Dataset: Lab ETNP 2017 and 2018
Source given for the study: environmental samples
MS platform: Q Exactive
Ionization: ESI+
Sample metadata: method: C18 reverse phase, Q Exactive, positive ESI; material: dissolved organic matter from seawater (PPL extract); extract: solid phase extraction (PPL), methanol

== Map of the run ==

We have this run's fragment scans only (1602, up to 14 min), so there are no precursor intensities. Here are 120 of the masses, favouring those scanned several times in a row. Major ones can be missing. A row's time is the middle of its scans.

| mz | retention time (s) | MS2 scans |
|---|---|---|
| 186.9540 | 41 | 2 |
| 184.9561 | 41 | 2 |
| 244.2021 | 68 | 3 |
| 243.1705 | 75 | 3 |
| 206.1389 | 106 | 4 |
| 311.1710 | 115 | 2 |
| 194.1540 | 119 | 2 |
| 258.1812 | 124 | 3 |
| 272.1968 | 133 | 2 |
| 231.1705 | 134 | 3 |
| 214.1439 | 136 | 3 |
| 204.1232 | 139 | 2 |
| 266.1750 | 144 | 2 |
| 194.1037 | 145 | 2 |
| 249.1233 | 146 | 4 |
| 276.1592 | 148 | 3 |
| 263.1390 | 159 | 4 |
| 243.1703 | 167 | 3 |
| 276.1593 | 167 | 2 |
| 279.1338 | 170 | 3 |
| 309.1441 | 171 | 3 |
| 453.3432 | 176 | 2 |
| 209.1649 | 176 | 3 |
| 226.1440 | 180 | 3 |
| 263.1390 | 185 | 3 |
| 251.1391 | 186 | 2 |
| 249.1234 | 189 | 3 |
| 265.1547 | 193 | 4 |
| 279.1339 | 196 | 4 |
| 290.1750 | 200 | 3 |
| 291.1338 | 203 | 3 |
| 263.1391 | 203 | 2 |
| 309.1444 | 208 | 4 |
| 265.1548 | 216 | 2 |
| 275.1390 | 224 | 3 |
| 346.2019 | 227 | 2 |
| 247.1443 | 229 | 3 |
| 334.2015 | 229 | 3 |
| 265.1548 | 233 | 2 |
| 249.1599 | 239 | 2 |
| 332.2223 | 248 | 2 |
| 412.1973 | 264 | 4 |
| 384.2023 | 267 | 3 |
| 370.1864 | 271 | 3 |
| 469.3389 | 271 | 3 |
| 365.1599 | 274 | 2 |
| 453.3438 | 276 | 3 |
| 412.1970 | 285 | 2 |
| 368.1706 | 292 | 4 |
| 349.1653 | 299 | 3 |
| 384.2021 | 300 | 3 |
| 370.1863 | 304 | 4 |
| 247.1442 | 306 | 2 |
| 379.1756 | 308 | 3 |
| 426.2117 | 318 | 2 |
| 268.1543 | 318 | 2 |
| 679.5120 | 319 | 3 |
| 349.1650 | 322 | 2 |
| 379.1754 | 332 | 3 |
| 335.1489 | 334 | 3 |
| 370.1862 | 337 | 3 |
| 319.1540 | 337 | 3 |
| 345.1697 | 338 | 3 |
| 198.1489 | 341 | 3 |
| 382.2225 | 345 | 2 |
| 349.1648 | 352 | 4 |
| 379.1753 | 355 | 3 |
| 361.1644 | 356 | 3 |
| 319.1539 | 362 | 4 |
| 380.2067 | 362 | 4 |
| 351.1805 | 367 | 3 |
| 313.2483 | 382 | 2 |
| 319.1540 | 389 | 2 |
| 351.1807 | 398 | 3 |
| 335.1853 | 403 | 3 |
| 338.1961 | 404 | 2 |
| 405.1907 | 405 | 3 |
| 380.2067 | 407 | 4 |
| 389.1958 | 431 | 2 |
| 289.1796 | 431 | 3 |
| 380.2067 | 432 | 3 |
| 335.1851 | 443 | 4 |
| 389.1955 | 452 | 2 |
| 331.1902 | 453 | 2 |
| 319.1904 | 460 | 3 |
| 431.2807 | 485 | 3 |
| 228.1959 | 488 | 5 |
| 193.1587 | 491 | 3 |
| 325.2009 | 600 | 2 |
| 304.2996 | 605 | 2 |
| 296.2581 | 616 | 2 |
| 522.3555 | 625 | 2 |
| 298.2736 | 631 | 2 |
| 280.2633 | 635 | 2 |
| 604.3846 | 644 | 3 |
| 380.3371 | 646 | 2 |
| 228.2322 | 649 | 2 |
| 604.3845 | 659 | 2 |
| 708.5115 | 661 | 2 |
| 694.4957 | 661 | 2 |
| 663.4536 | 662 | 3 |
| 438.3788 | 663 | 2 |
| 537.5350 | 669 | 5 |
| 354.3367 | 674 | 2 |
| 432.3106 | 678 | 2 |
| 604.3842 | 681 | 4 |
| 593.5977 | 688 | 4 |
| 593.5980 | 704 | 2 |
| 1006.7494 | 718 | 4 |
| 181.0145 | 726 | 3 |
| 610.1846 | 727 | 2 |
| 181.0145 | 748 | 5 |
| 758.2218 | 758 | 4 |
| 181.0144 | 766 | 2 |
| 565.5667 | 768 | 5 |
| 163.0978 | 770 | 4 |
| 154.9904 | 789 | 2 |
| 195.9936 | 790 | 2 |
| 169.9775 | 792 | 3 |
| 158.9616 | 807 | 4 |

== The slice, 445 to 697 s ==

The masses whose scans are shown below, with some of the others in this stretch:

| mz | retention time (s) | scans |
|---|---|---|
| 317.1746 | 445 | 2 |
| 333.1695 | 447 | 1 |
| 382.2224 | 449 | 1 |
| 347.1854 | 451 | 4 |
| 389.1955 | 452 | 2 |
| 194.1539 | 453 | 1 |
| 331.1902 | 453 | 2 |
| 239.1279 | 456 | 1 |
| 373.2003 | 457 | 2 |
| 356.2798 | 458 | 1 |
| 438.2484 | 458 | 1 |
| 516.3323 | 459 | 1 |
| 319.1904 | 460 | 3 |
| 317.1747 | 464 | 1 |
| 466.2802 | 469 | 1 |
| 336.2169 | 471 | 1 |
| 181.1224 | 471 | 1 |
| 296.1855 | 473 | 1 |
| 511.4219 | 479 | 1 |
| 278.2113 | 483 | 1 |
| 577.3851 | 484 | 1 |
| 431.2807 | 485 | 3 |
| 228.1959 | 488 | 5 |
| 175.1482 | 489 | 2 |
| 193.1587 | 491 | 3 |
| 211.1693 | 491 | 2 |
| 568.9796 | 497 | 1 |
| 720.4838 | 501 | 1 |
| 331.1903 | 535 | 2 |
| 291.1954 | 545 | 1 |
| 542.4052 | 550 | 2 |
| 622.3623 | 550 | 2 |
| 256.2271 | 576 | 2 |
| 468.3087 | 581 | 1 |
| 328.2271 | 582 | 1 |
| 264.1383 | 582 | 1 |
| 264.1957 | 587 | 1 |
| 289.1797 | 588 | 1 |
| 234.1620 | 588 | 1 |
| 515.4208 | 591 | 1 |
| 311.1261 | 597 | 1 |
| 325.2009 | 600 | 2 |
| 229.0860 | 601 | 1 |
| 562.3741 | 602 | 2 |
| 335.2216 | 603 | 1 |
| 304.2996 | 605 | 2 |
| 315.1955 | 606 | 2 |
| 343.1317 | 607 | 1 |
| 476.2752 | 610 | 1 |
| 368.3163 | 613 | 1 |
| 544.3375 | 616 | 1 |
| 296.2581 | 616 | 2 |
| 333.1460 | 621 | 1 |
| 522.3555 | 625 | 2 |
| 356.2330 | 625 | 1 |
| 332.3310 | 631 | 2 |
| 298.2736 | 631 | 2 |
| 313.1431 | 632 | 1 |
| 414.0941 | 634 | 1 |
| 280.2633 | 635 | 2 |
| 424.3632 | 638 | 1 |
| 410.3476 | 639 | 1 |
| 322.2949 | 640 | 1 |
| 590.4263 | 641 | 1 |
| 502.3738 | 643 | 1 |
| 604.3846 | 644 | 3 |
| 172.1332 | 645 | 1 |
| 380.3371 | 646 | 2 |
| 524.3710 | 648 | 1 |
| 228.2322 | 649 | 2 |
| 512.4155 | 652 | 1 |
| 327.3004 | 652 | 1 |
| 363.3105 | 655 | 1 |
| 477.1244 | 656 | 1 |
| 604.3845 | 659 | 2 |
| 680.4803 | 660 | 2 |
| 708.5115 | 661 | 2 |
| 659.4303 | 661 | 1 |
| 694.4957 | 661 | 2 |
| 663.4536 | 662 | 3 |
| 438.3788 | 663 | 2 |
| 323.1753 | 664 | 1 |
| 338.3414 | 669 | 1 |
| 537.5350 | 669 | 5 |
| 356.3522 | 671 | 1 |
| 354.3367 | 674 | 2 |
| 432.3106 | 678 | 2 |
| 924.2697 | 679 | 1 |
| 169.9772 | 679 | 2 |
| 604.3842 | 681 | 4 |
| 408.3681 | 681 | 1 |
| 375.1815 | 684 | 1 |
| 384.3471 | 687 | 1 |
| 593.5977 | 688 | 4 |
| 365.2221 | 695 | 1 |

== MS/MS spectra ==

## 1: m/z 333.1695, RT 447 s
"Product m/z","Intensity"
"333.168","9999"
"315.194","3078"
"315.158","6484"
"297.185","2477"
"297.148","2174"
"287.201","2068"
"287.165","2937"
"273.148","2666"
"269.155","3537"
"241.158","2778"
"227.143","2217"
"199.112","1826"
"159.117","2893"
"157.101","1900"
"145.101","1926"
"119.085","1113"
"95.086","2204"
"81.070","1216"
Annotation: Composition C19H25O5+; not identified further.
Fragment ions: 333.168 = precursor | 315.158 = C19H23O4+ | 297.148 = C19H21O3+ | 287.165 = C18H23O3+ | 273.148 = C17H21O3+ | 241.158 = C17H21O+ | 227.143 = C16H19O+ | 199.112 = C14H15O+ | 159.117 = C12H15+ | 157.101 = C12H13+ | 145.101 = C11H13+ | 119.085 = C9H11+ | 95.086 = C7H11+ | 81.070 = C6H9+

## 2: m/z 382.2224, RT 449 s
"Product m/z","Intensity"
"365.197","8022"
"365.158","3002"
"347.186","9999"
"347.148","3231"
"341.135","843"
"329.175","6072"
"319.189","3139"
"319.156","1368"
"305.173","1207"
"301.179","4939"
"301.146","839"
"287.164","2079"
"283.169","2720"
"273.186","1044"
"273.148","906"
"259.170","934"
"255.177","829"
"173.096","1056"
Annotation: Likely formula C20H28O6 ([M+NH4]+, ion C20H32NO6+).
Fragment ions: 347.186 = C20H27O5+ | 329.175 = C20H25O4+ | 319.189 = C19H27O4+ | 301.179 = C19H25O3+ | 287.164 = C18H23O3+ | 283.169 = C19H23O2+ | 273.186 = C18H25O2+ | 273.148 = C17H21O3+ | 259.170 = C17H23O2+ | 173.096 = C12H13O+

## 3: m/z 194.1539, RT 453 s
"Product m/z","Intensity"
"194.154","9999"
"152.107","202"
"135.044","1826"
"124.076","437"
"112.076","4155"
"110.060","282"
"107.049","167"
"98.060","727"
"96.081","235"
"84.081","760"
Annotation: Composition C12H20NO+; not identified further.
Fragment ions: 194.154 = precursor | 152.107 = C9H14NO+ | 124.076 = C7H10NO+ | 112.076 = C6H10NO+ | 110.060 = C6H8NO+ | 107.049 = C7H7O+ | 98.060 = C5H8NO+ | 96.081 = C6H10N+ | 84.081 = C5H10N+

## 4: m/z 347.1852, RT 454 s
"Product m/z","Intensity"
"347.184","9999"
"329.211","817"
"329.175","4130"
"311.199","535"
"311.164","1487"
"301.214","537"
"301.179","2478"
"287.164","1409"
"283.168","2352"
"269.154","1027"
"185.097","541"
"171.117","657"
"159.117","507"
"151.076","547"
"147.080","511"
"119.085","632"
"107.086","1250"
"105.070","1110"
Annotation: Composition C20H27O5+; not identified further.
Fragment ions: 347.184 = precursor | 329.175 = C20H25O4+ | 311.164 = C20H23O3+ | 301.179 = C19H25O3+ | 287.164 = C18H23O3+ | 269.154 = C18H21O2+ | 185.097 = C13H13O+ | 171.117 = C13H15+ | 159.117 = C12H15+ | 151.076 = C9H11O2+ | 147.080 = C10H11O+ | 119.085 = C9H11+ | 107.086 = C8H11+ | 105.070 = C8H9+

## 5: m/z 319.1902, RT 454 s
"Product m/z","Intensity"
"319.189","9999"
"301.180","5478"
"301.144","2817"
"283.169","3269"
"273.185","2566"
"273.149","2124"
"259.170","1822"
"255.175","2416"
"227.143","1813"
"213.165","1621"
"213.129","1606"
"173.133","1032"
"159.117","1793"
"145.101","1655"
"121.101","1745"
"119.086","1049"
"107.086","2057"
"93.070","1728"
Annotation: Composition C19H27O4+; not identified further.
Fragment ions: 319.189 = precursor | 301.180 = C19H25O3+ | 283.169 = C19H23O2+ | 273.185 = C18H25O2+ | 273.149 = C17H21O3+ | 259.170 = C17H23O2+ | 255.175 = C18H23O+ | 227.143 = C16H19O+ | 213.165 = C16H21+ | 173.133 = C13H17+ | 159.117 = C12H15+ | 145.101 = C11H13+ | 121.101 = C9H13+ | 119.086 = C9H11+ | 107.086 = C8H11+ | 93.070 = C7H9+

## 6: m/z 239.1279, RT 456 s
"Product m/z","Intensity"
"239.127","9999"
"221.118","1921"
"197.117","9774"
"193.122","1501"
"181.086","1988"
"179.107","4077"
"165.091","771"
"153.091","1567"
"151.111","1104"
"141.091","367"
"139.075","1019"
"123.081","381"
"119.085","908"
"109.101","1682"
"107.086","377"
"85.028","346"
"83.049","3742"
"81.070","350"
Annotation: Likely formula C13H18O4 ([M+H]+, ion C13H19O4+).
Fragment ions: 239.127 = precursor | 221.118 = C13H17O3+ | 197.117 = C11H17O3+ | 193.122 = C12H17O2+ | 181.086 = C10H13O3+ | 179.107 = C11H15O2+ | 165.091 = C10H13O2+ | 153.091 = C9H13O2+ | 151.111 = C10H15O+ | 139.075 = C8H11O2+ | 119.085 = C9H11+ | 109.101 = C8H13+ | 83.049 = C5H7O+

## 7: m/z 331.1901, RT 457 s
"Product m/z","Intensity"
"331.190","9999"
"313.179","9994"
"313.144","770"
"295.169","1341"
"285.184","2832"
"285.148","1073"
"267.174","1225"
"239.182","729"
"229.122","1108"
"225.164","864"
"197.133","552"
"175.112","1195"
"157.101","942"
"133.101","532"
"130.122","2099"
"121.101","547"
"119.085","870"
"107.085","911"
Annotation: Composition C20H27O4+; not identified further.
Fragment ions: 331.190 = precursor | 313.179 = C20H25O3+ | 295.169 = C20H23O2+ | 285.184 = C19H25O2+ | 285.148 = C18H21O3+ | 267.174 = C19H23O+ | 229.122 = C15H17O2+ | 225.164 = C17H21+ | 197.133 = C15H17+ | 175.112 = C12H15O+ | 157.101 = C12H13+ | 133.101 = C10H13+ | 121.101 = C9H13+ | 119.085 = C9H11+ | 107.085 = C8H11+

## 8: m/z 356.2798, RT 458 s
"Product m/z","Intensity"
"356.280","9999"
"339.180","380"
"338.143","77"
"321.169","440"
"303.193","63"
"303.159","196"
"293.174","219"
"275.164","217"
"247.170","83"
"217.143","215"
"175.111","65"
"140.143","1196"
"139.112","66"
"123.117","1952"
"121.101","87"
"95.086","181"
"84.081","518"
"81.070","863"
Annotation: Likely formula C20H37NO4 ([M+H]+, ion C20H38NO4+). Likely class: Fatty Acyls.
Fragment ions: 356.280 = precursor | 217.143 = C11H21O4+ | 140.143 = C9H18N+ | 123.117 = C9H15+ | 121.101 = C9H13+ | 95.086 = C7H11+ | 84.081 = C5H10N+ | 81.070 = C6H9+

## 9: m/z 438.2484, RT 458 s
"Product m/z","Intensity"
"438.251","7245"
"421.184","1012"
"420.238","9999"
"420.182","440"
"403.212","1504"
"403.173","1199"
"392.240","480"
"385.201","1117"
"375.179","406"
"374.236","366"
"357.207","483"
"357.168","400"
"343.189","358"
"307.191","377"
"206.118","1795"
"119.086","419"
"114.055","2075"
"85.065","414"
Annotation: Ion formula probably C23H36NO7+.
Fragment ions: 438.251 = precursor | 420.238 = C23H34NO6+ | 403.212 = C23H31O6+ | 385.201 = C23H29O5+ | 375.179 = C21H27O6+ | 357.207 = C22H29O4+ | 357.168 = C21H25O5+ | 206.118 = C12H16NO2+ | 119.086 = C9H11+ | 114.055 = C5H8NO2+ | 85.065 = C5H9O+

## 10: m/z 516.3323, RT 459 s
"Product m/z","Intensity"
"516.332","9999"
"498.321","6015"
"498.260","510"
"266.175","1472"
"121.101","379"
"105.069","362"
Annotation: Ion formula probably C30H46NO6+.
Fragment ions: 516.332 = precursor | 498.321 = C30H44NO5+ | 266.175 = C15H24NO3+ | 121.101 = C9H13+ | 105.069 = C8H9+

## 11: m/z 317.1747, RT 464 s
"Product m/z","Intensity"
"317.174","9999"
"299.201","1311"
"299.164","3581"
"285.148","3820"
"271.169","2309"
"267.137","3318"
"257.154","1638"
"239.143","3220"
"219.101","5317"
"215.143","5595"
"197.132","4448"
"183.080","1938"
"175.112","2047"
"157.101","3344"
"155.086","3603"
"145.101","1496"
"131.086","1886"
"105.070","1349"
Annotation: Composition C19H25O4+; not identified further.
Fragment ions: 317.174 = precursor | 299.164 = C19H23O3+ | 285.148 = C18H21O3+ | 271.169 = C18H23O2+ | 267.137 = C18H19O2+ | 257.154 = C17H21O2+ | 239.143 = C17H19O+ | 219.101 = C13H15O3+ | 215.143 = C15H19O+ | 197.132 = C15H17+ | 183.080 = C13H11O+ | 175.112 = C12H15O+ | 157.101 = C12H13+ | 155.086 = C12H11+ | 145.101 = C11H13+ | 131.086 = C10H11+ | 105.070 = C8H9+

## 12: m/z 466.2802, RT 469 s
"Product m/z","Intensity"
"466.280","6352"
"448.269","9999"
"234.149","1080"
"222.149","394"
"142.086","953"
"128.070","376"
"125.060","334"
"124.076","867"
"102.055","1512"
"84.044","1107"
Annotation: Composition C25H40NO7+; not identified further.
Fragment ions: 466.280 = precursor | 448.269 = C25H38NO6+ | 234.149 = C14H20NO2+ | 142.086 = C7H12NO2+ | 124.076 = C7H10NO+ | 102.055 = C4H8NO2+ | 84.044 = C4H6NO+

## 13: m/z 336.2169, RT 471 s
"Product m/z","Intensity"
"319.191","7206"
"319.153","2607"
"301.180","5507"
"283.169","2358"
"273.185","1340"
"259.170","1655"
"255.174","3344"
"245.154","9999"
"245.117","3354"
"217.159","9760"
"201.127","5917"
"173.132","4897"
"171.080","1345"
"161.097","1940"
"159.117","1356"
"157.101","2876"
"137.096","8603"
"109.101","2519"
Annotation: Composition C19H30NO4+; not identified further.
Fragment ions: 319.191 = C19H27O4+ | 301.180 = C19H25O3+ | 283.169 = C19H23O2+ | 273.185 = C18H25O2+ | 259.170 = C17H23O2+ | 255.174 = C18H23O+ | 245.154 = C16H21O2+ | 217.159 = C15H21O+ | 201.127 = C14H17O+ | 173.132 = C13H17+ | 171.080 = C12H11O+ | 161.097 = C11H13O+ | 159.117 = C12H15+ | 157.101 = C12H13+ | 137.096 = C9H13O+ | 109.101 = C8H13+

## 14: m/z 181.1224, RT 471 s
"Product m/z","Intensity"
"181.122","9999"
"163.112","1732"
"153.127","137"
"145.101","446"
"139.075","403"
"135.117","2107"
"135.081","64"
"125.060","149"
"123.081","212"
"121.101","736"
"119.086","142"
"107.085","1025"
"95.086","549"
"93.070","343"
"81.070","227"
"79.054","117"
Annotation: C11H16O2, seen as [M+H]+. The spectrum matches Dihydroactinidiolide, CC1(C)CCCC2(C)OC(=O)C=C12 (MSI level 2). Class: Benzofurans.
Fragment ions: 181.122 = precursor | 163.112 = C11H15O+ | 153.127 = C10H17O+ | 145.101 = C11H13+ | 139.075 = C8H11O2+ | 135.117 = C10H15+ | 125.060 = C7H9O2+ | 123.081 = C8H11O+ | 121.101 = C9H13+ | 119.086 = C9H11+ | 107.085 = C8H11+ | 95.086 = C7H11+ | 93.070 = C7H9+ | 81.070 = C6H9+

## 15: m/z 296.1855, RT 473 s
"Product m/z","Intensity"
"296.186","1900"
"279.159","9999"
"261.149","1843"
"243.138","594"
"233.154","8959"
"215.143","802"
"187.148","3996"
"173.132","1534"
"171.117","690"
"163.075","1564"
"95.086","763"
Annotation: Level 3: related to the [M+NH4]+ ion of Ambrosic acid, C=C(C(=O)O)C1CC2(C)C(=O)CCC23OC1CC3C, with +CH2 (+14.0157 Da). Ion C16H26NO4+, neutral C16H22O4. The link is tentative.
Fragment ions: 296.186 = precursor | 279.159 = C16H23O4+ | 261.149 = C16H21O3+ | 243.138 = C16H19O2+ | 233.154 = C15H21O2+ | 215.143 = C15H19O+ | 187.148 = C14H19+ | 173.132 = C13H17+ | 171.117 = C13H15+ | 163.075 = C10H11O2+ | 95.086 = C7H11+

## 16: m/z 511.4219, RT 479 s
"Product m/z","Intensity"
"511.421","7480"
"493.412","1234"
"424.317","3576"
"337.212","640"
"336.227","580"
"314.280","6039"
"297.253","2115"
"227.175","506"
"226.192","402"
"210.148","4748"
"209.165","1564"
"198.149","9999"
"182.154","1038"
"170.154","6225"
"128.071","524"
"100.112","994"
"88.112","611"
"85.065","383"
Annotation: Likely formula C28H54N4O4 ([M+H]+, ion C28H55N4O4+).
Chance of each structure for C28H54N4O4 [M+H]+: CCCCCNC(=O)CCCCC(=O)NCCCCCCNC(=O)CCCCC(=O)NCCCCC (in silico): 17% | not listed: 83%
Fragment ions: 511.421 = precursor | 493.412 = C28H53N4O3+ | 424.317 = C23H42N3O4+ | 314.280 = C17H36N3O2+ | 297.253 = C17H33N2O2+ | 227.175 = C12H23N2O2+ | 226.192 = C12H24N3O+ | 210.148 = C12H20NO2+ | 209.165 = C12H21N2O+ | 198.149 = C11H20NO2+ | 182.154 = C11H20NO+ | 170.154 = C10H20NO+ | 128.071 = C6H10NO2+ | 100.112 = C6H14N+ | 88.112 = C5H14N+

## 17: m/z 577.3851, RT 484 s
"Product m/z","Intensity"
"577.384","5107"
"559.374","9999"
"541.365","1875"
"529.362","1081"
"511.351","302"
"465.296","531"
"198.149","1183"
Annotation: Ion formula probably C32H53N2O7+.
Fragment ions: 577.384 = precursor | 559.374 = C32H51N2O6+ | 541.365 = C32H49N2O5+ | 529.362 = C31H49N2O5+ | 465.296 = C25H41N2O6+ | 198.149 = C11H20NO2+

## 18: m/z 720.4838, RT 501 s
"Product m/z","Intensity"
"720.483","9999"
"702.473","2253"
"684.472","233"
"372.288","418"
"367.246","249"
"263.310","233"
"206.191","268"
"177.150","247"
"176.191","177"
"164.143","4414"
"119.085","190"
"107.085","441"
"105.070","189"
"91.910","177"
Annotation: Likely formula C44H65NO7 ([M+H]+, ion C44H66NO7+). Likely class: Azepines.
Chance of each structure for C44H65NO7 [M+H]+: C=C1CCCC2=NCC(C)C(C)CC23CCC(C2(C)C=C(C)C(=O)O2)=C(C)C3C=C(C)C(O)CC2OC3(CCC4(OC(CCC4(C)O)C1)O3)CC2C: 48% | not listed: 52%
Fragment ions: 720.483 = precursor | 702.473 = C44H64NO6+ | 372.288 = C24H38NO2+ | 206.191 = C14H24N+ | 164.143 = C11H18N+ | 119.085 = C9H11+ | 107.085 = C8H11+ | 105.070 = C8H9+

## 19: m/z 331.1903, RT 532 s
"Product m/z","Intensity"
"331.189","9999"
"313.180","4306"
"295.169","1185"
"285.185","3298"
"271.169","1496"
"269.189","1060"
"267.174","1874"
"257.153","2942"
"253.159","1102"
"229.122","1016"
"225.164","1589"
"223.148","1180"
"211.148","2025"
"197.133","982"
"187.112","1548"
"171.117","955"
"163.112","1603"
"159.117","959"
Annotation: Level 3: related to the [M+H]+ ion of Psilostachyin B, C=C1C(=O)OC2C1CCC(C)=C1CCC(=O)OC12C, with +C5H8 (+68.0626 Da). Formula C20H26O4, [M+H]+. The link is tentative.
Fragment ions: 331.189 = precursor | 313.180 = C20H25O3+ | 295.169 = C20H23O2+ | 285.185 = C19H25O2+ | 271.169 = C18H23O2+ | 269.189 = C19H25O+ | 267.174 = C19H23O+ | 257.153 = C17H21O2+ | 253.159 = C18H21O+ | 229.122 = C15H17O2+ | 225.164 = C17H21+ | 223.148 = C17H19+ | 211.148 = C16H19+ | 197.133 = C15H17+ | 171.117 = C13H15+ | 163.112 = C11H15O+ | 159.117 = C12H15+

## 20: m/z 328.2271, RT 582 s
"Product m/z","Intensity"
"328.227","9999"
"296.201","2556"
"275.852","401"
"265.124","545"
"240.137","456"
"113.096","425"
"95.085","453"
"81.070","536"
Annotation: Composition C21H30NO2+; not identified further.
Chance of each structure: COC(=O)C1CCC2C3CCC4N(C)C(=O)C=CC4(C)C3CCC12C as [M+H-H2O]+: 8% | COC(=O)c1cccc2c3c(n(C(C)C)c12)CCC(C(C)(C)C)C3 as [M+H]+: 6% | CCC12CCCC1C1CC(=NOC)c3ccc(OC)cc3C1CC2 as [M+H]+: 5% | not listed: 81%
Fragment ions: 328.227 = precursor | 296.201 = C20H26NO+ | 113.096 = C7H13O+ | 95.085 = C7H11+ | 81.070 = C6H9+

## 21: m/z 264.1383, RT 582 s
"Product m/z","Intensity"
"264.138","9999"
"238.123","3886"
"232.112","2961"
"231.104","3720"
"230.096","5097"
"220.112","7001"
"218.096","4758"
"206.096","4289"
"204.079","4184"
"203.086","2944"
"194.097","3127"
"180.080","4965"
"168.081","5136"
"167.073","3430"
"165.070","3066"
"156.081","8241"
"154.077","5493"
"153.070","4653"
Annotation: Level 4: C18H17NO | [M+H]+.
Fragment ions: 264.138 = precursor | 238.123 = C16H16NO+ | 232.112 = C17H14N+ | 231.104 = C17H13N+• | 230.096 = C17H12N+ | 220.112 = C16H14N+ | 218.096 = C16H12N+ | 206.096 = C15H12N+ | 203.086 = C16H11+ | 194.097 = C14H12N+ | 180.080 = C13H10N+ | 168.081 = C12H10N+ | 167.073 = C12H9N+• | 165.070 = C13H9+ | 156.081 = C11H10N+ | 154.077 = C12H10+• | 153.070 = C12H9+

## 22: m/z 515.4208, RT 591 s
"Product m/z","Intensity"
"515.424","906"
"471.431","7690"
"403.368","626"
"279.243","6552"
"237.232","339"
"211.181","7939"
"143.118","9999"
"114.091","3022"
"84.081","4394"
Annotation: Likely formula C32H54N2O3 ([M+H]+, ion C32H55N2O3+). Likely class: Prenol lipids.
Fragment ions: 515.424 = precursor | 471.431 = C31H55N2O+ | 403.368 = C26H47N2O+ | 279.243 = C17H31N2O+ | 211.181 = C12H23N2O+ | 143.118 = C7H15N2O+ | 114.091 = C6H12NO+ | 84.081 = C5H10N+

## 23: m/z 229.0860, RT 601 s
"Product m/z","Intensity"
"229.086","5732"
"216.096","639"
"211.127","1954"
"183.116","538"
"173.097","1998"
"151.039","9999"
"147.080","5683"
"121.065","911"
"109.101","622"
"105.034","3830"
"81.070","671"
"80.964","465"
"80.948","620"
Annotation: Composition C14H13O3+; not identified further. Likely class: Benzene and substituted derivatives.
Fragment ions: 229.086 = precursor | 173.097 = C12H13O+ | 151.039 = C8H7O3+ | 147.080 = C10H11O+ | 121.065 = C8H9O+ | 105.034 = C7H5O+ | 81.070 = C6H9+

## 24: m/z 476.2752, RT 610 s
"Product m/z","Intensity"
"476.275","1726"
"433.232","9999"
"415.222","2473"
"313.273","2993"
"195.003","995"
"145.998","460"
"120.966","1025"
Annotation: C21H44NO7P, seen as [M+Na]+: LPE 16:0. Belongs to lysophosphatidylethanolamine.
Fragment ions: 476.275 = precursor | 433.232 = C19H39NaO7P+ | 415.222 = C19H37NaO6P+ | 313.273 = C19H37O3+ | 195.003 = C3H9NaO6P+ | 145.998 = C2H6NNaO3P+

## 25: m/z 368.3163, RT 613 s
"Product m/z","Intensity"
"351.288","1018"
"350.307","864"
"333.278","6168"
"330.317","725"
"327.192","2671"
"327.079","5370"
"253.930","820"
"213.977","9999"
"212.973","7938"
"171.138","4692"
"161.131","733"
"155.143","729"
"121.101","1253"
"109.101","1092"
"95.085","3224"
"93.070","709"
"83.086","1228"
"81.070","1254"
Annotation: Ion formula probably C22H42NO3+.

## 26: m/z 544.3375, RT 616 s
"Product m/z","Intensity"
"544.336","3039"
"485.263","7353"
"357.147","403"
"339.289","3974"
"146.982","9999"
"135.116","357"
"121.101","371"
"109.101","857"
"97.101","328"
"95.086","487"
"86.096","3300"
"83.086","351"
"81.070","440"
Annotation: Likely formula C26H52NO7P ([M+Na]+, ion C26H52NNaO7P+). Likely class: Glycerophospholipids.
Fragment ions: 544.336 = precursor | 485.263 = C23H43NaO7P+ | 339.289 = C21H39O3+ | 146.982 = C2H5NaO4P+ | 109.101 = C8H13+ | 95.086 = C7H11+ | 86.096 = C5H12N+ | 81.070 = C6H9+

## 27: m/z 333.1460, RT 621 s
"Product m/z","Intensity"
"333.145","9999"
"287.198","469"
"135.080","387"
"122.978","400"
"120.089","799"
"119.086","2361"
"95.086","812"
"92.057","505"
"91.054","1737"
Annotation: Ion formula probably C20H22NaO3+.
Fragment ions: 333.145 = precursor | 135.080 = C9H11O+ | 119.086 = C9H11+ | 95.086 = C7H11+ | 91.054 = C7H7+

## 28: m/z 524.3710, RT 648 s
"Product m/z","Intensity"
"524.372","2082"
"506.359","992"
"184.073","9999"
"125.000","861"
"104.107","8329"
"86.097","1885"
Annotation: Lipid: LPC 18:0 (C26H54NO7P, [M+H]+).
Fragment ions: 524.372 = precursor | 506.359 = C26H53NO6P+ | 184.073 = C5H15NO4P+ | 125.000 = C2H6O4P+ | 104.107 = C5H14NO+ | 86.097 = C5H12N+

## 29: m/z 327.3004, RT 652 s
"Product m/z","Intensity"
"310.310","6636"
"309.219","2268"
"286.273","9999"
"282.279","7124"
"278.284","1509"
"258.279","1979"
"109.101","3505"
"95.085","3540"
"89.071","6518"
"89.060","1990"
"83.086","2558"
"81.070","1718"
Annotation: Composition C19H39N2O2+; not identified further. Likely class: Carboxylic acids and derivatives.
Fragment ions: 286.273 = C17H36NO2+ | 282.279 = C18H36NO+ | 258.279 = C16H36NO+ | 109.101 = C8H13+ | 95.085 = C7H11+ | 89.071 = C3H9N2O+ | 83.086 = C6H11+ | 81.070 = C6H9+

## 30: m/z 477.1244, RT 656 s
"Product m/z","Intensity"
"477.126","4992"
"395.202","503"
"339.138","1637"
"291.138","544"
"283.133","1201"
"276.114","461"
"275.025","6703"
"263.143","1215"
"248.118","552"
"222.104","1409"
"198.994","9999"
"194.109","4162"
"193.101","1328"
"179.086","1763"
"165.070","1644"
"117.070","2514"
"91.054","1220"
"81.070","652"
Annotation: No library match. No confident formula. Fragments with one fitting formula: 165.070 C13H9+, 117.070 C9H9+, 91.054 C7H7+, 81.070 C6H9+.

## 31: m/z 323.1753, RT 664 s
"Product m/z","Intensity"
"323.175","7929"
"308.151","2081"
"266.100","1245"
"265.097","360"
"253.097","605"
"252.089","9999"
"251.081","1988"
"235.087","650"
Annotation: Tentatively 1-(methylamino)-4-(pentylamino)anthracene-9,10-dione, CCCCCNc1ccc(NC)c2c1C(=O)c1ccccc1C2=O or a related isomer (C20H22N2O2, [M+H]+). Likely class: Anthracenes.
Chance of each structure for C20H22N2O2 [M+H]+: 1-(methylamino)-4-(pentylamino)anthracene-9,10-dione, CCCCCNc1ccc(NC)c2c1C(=O)c1ccccc1C2=O: 13% | not listed: 87%
Fragment ions: 323.175 = precursor | 308.151 = C19H20N2O2+• | 253.097 = C15H13N2O2+ | 252.089 = C15H12N2O2+• | 251.081 = C15H11N2O2+ | 235.087 = C15H11N2O+

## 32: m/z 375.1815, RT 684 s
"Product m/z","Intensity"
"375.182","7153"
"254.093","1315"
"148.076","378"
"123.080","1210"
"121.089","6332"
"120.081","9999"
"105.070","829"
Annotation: Likely formula C22H22N4O2 ([M+H]+, ion C22H23N4O2+).
Chance of each structure for C22H22N4O2 [M+H]+: 4,6-bis[(2,4-dimethylphenyl)diazenyl]benzene-1,3-diol, Cc1ccc(N=Nc2cc(N=Nc3ccc(C)cc3C)c(O)cc2O)c(C)c1: 10% | Cc1ccc(NN=c2ccc(=O)c(=NNc3ccc(C)cc3C)c2=O)c(C)c1: 10% | not listed: 80%
Fragment ions: 375.182 = precursor | 254.093 = C14H12N3O2+ | 123.080 = C8H11O+ | 121.089 = C8H11N+• | 120.081 = C8H10N+ | 105.070 = C8H9+

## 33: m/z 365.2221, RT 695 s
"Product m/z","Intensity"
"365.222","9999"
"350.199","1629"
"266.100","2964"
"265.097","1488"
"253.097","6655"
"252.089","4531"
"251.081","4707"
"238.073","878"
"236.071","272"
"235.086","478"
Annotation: Likely formula C23H28N2O2 ([M+H]+, ion C23H29N2O2+). Likely class: Anthracenes.
Chance of each structure for C23H28N2O2 [M+H]+: 1-(methylamino)-4-(octylamino)anthracene-9,10-dione, CCCCCCCCNc1ccc(NC)c2c1C(=O)c1ccccc1C2=O: 47% | 1-(2-ethylhexylamino)-4-(methylamino)anthracene-9,10-dione, CCCCC(CC)CNc1ccc(NC)c2c1C(=O)c1ccccc1C2=O: 18% | not listed: 35%
Fragment ions: 365.222 = precursor | 350.199 = C22H26N2O2+• | 265.097 = C16H13N2O2+ | 253.097 = C15H13N2O2+ | 252.089 = C15H12N2O2+• | 251.081 = C15H11N2O2+ | 238.073 = C14H10N2O2+• | 236.071 = C15H10NO2+

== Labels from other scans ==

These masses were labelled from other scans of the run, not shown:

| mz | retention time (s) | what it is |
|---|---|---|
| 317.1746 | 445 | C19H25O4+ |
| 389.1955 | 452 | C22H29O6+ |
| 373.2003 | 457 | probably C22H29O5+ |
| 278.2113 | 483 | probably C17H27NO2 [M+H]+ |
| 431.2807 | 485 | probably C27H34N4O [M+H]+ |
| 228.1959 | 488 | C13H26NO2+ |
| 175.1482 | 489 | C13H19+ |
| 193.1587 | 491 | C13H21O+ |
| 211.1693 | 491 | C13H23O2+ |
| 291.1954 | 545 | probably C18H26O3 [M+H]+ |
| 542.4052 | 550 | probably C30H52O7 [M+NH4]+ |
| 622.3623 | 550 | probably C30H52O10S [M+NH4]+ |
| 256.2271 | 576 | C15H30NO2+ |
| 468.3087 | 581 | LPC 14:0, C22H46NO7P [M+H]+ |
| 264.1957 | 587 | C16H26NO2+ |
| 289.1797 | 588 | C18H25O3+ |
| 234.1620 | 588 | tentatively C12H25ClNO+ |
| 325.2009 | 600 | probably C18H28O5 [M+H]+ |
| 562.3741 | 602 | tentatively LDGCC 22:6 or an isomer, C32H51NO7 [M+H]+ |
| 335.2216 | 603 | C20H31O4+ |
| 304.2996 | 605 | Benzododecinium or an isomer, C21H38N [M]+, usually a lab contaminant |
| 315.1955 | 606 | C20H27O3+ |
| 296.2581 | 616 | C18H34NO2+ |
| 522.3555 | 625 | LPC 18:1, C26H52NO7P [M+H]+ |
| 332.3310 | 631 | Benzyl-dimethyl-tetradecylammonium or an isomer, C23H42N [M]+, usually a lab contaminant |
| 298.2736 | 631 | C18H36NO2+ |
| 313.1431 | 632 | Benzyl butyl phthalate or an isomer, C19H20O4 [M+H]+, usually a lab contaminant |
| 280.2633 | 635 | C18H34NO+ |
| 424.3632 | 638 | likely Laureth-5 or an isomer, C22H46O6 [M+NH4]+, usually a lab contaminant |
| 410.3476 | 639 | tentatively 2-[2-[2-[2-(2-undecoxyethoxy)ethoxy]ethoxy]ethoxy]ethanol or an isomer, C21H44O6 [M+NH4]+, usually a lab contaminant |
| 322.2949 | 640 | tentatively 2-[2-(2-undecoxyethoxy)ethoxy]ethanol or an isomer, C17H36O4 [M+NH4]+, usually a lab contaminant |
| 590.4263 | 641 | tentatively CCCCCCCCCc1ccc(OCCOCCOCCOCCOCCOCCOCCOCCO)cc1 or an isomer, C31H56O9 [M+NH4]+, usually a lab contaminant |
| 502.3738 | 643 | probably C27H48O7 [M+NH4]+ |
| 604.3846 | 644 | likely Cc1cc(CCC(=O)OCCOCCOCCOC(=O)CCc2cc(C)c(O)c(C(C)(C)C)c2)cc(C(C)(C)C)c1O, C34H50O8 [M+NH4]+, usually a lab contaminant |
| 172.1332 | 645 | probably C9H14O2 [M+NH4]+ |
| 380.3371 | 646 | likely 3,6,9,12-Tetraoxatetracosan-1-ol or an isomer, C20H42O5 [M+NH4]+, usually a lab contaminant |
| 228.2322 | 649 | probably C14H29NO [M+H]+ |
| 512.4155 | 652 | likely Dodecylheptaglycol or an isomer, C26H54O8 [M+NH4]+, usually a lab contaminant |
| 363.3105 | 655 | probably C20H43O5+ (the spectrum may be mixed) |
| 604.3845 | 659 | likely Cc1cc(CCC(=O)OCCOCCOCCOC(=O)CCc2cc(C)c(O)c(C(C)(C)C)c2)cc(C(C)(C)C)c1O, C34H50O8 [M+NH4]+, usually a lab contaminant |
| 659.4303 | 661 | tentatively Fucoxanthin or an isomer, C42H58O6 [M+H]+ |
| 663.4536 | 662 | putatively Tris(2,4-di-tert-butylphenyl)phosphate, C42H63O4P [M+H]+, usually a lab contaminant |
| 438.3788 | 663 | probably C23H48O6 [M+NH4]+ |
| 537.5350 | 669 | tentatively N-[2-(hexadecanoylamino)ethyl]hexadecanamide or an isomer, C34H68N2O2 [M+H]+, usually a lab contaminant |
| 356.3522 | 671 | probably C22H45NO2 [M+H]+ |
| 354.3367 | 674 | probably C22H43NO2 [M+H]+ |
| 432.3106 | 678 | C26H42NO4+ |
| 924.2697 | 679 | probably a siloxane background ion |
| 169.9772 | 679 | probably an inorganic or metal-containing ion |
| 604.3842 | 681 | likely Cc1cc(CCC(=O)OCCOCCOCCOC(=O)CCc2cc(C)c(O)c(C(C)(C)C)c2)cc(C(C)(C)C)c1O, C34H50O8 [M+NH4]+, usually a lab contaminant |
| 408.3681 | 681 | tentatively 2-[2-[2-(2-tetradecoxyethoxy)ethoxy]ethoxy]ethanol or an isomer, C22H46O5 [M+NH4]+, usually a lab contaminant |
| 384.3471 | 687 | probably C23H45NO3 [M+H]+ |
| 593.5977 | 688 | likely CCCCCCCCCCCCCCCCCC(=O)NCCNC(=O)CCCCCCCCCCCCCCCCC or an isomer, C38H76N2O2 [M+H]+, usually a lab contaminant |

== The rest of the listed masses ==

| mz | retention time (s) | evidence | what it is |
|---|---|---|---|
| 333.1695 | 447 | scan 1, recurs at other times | C19H25O5+ (perhaps background, or a peak's tail) |
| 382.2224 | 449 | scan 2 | probably C20H28O6 [M+NH4]+ |
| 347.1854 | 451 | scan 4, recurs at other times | C20H27O5+ (perhaps background, or a peak's tail) |
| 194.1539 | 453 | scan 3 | C12H20NO+ |
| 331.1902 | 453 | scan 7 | C20H27O4+ |
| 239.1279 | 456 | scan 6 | probably C13H18O4 [M+H]+ |
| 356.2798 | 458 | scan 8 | probably C20H37NO4 [M+H]+ |
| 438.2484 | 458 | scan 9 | tentatively C23H36NO7+ |
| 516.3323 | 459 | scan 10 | tentatively C30H46NO6+ |
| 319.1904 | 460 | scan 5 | C19H27O4+ |
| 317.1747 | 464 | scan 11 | C19H25O4+ |
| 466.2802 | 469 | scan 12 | C25H40NO7+ |
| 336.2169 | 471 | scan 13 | C19H30NO4+ |
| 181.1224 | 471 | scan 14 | putatively Dihydroactinidiolide, C11H16O2 [M+H]+ |
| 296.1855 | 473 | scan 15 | probably C16H22O4 [M+NH4]+ |
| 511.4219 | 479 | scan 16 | probably C28H54N4O4 [M+H]+ |
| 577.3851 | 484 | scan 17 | tentatively C32H53N2O7+ |
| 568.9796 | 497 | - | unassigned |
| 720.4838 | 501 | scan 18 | probably C44H65NO7 [M+H]+ |
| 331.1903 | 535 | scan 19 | probably C20H26O4 [M+H]+ |
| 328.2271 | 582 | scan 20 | C21H30NO2+ |
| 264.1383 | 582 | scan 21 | probably C18H17NO [M+H]+ |
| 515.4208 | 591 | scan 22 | probably C32H54N2O3 [M+H]+ |
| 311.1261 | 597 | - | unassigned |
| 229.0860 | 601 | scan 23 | C14H13O3+ |
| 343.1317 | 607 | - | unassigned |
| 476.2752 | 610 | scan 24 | putatively LPE 16:0, C21H44NO7P [M+Na]+ |
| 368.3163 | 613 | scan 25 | tentatively C22H42NO3+ |
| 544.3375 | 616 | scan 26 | probably C26H52NO7P [M+Na]+ |
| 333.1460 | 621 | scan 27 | tentatively C20H22NaO3+ |
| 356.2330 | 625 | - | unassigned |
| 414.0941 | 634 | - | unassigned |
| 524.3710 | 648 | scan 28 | LPC 18:0, C26H54NO7P [M+H]+ |
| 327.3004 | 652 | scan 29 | C19H39N2O2+ |
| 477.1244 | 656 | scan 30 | unassigned |
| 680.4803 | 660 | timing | probably [M+NH4]+ of the molecule that gives 663.4536 (putatively Tris(2,4-di-tert-butylphenyl)phosphate), usually a lab contaminant |
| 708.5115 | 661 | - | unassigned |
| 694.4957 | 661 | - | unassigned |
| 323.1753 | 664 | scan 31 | tentatively 1-(methylamino)-4-(pentylamino)anthracene-9,10-dione or an isomer, C20H22N2O2 [M+H]+ |
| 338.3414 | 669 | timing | probably [M+H-H2O]+ of the molecule that gives 356.3522 (C22H45NO2) |
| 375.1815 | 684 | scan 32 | probably C22H22N4O2 [M+H]+ |
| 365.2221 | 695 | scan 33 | probably C23H28N2O2 [M+H]+ |

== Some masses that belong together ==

- At 662 s, 2 masses probably come from one molecule, putatively Tris(2,4-di-tert-butylphenyl)phosphate (C42H63O4P), usually a lab contaminant: 663.4536 [M+H]+ and 680.4803 [M+NH4]+.
- At 671 s, 2 masses probably come from one molecule, C22H45NO2: 356.3522 [M+H]+ and 338.3414 [M+H-H2O]+.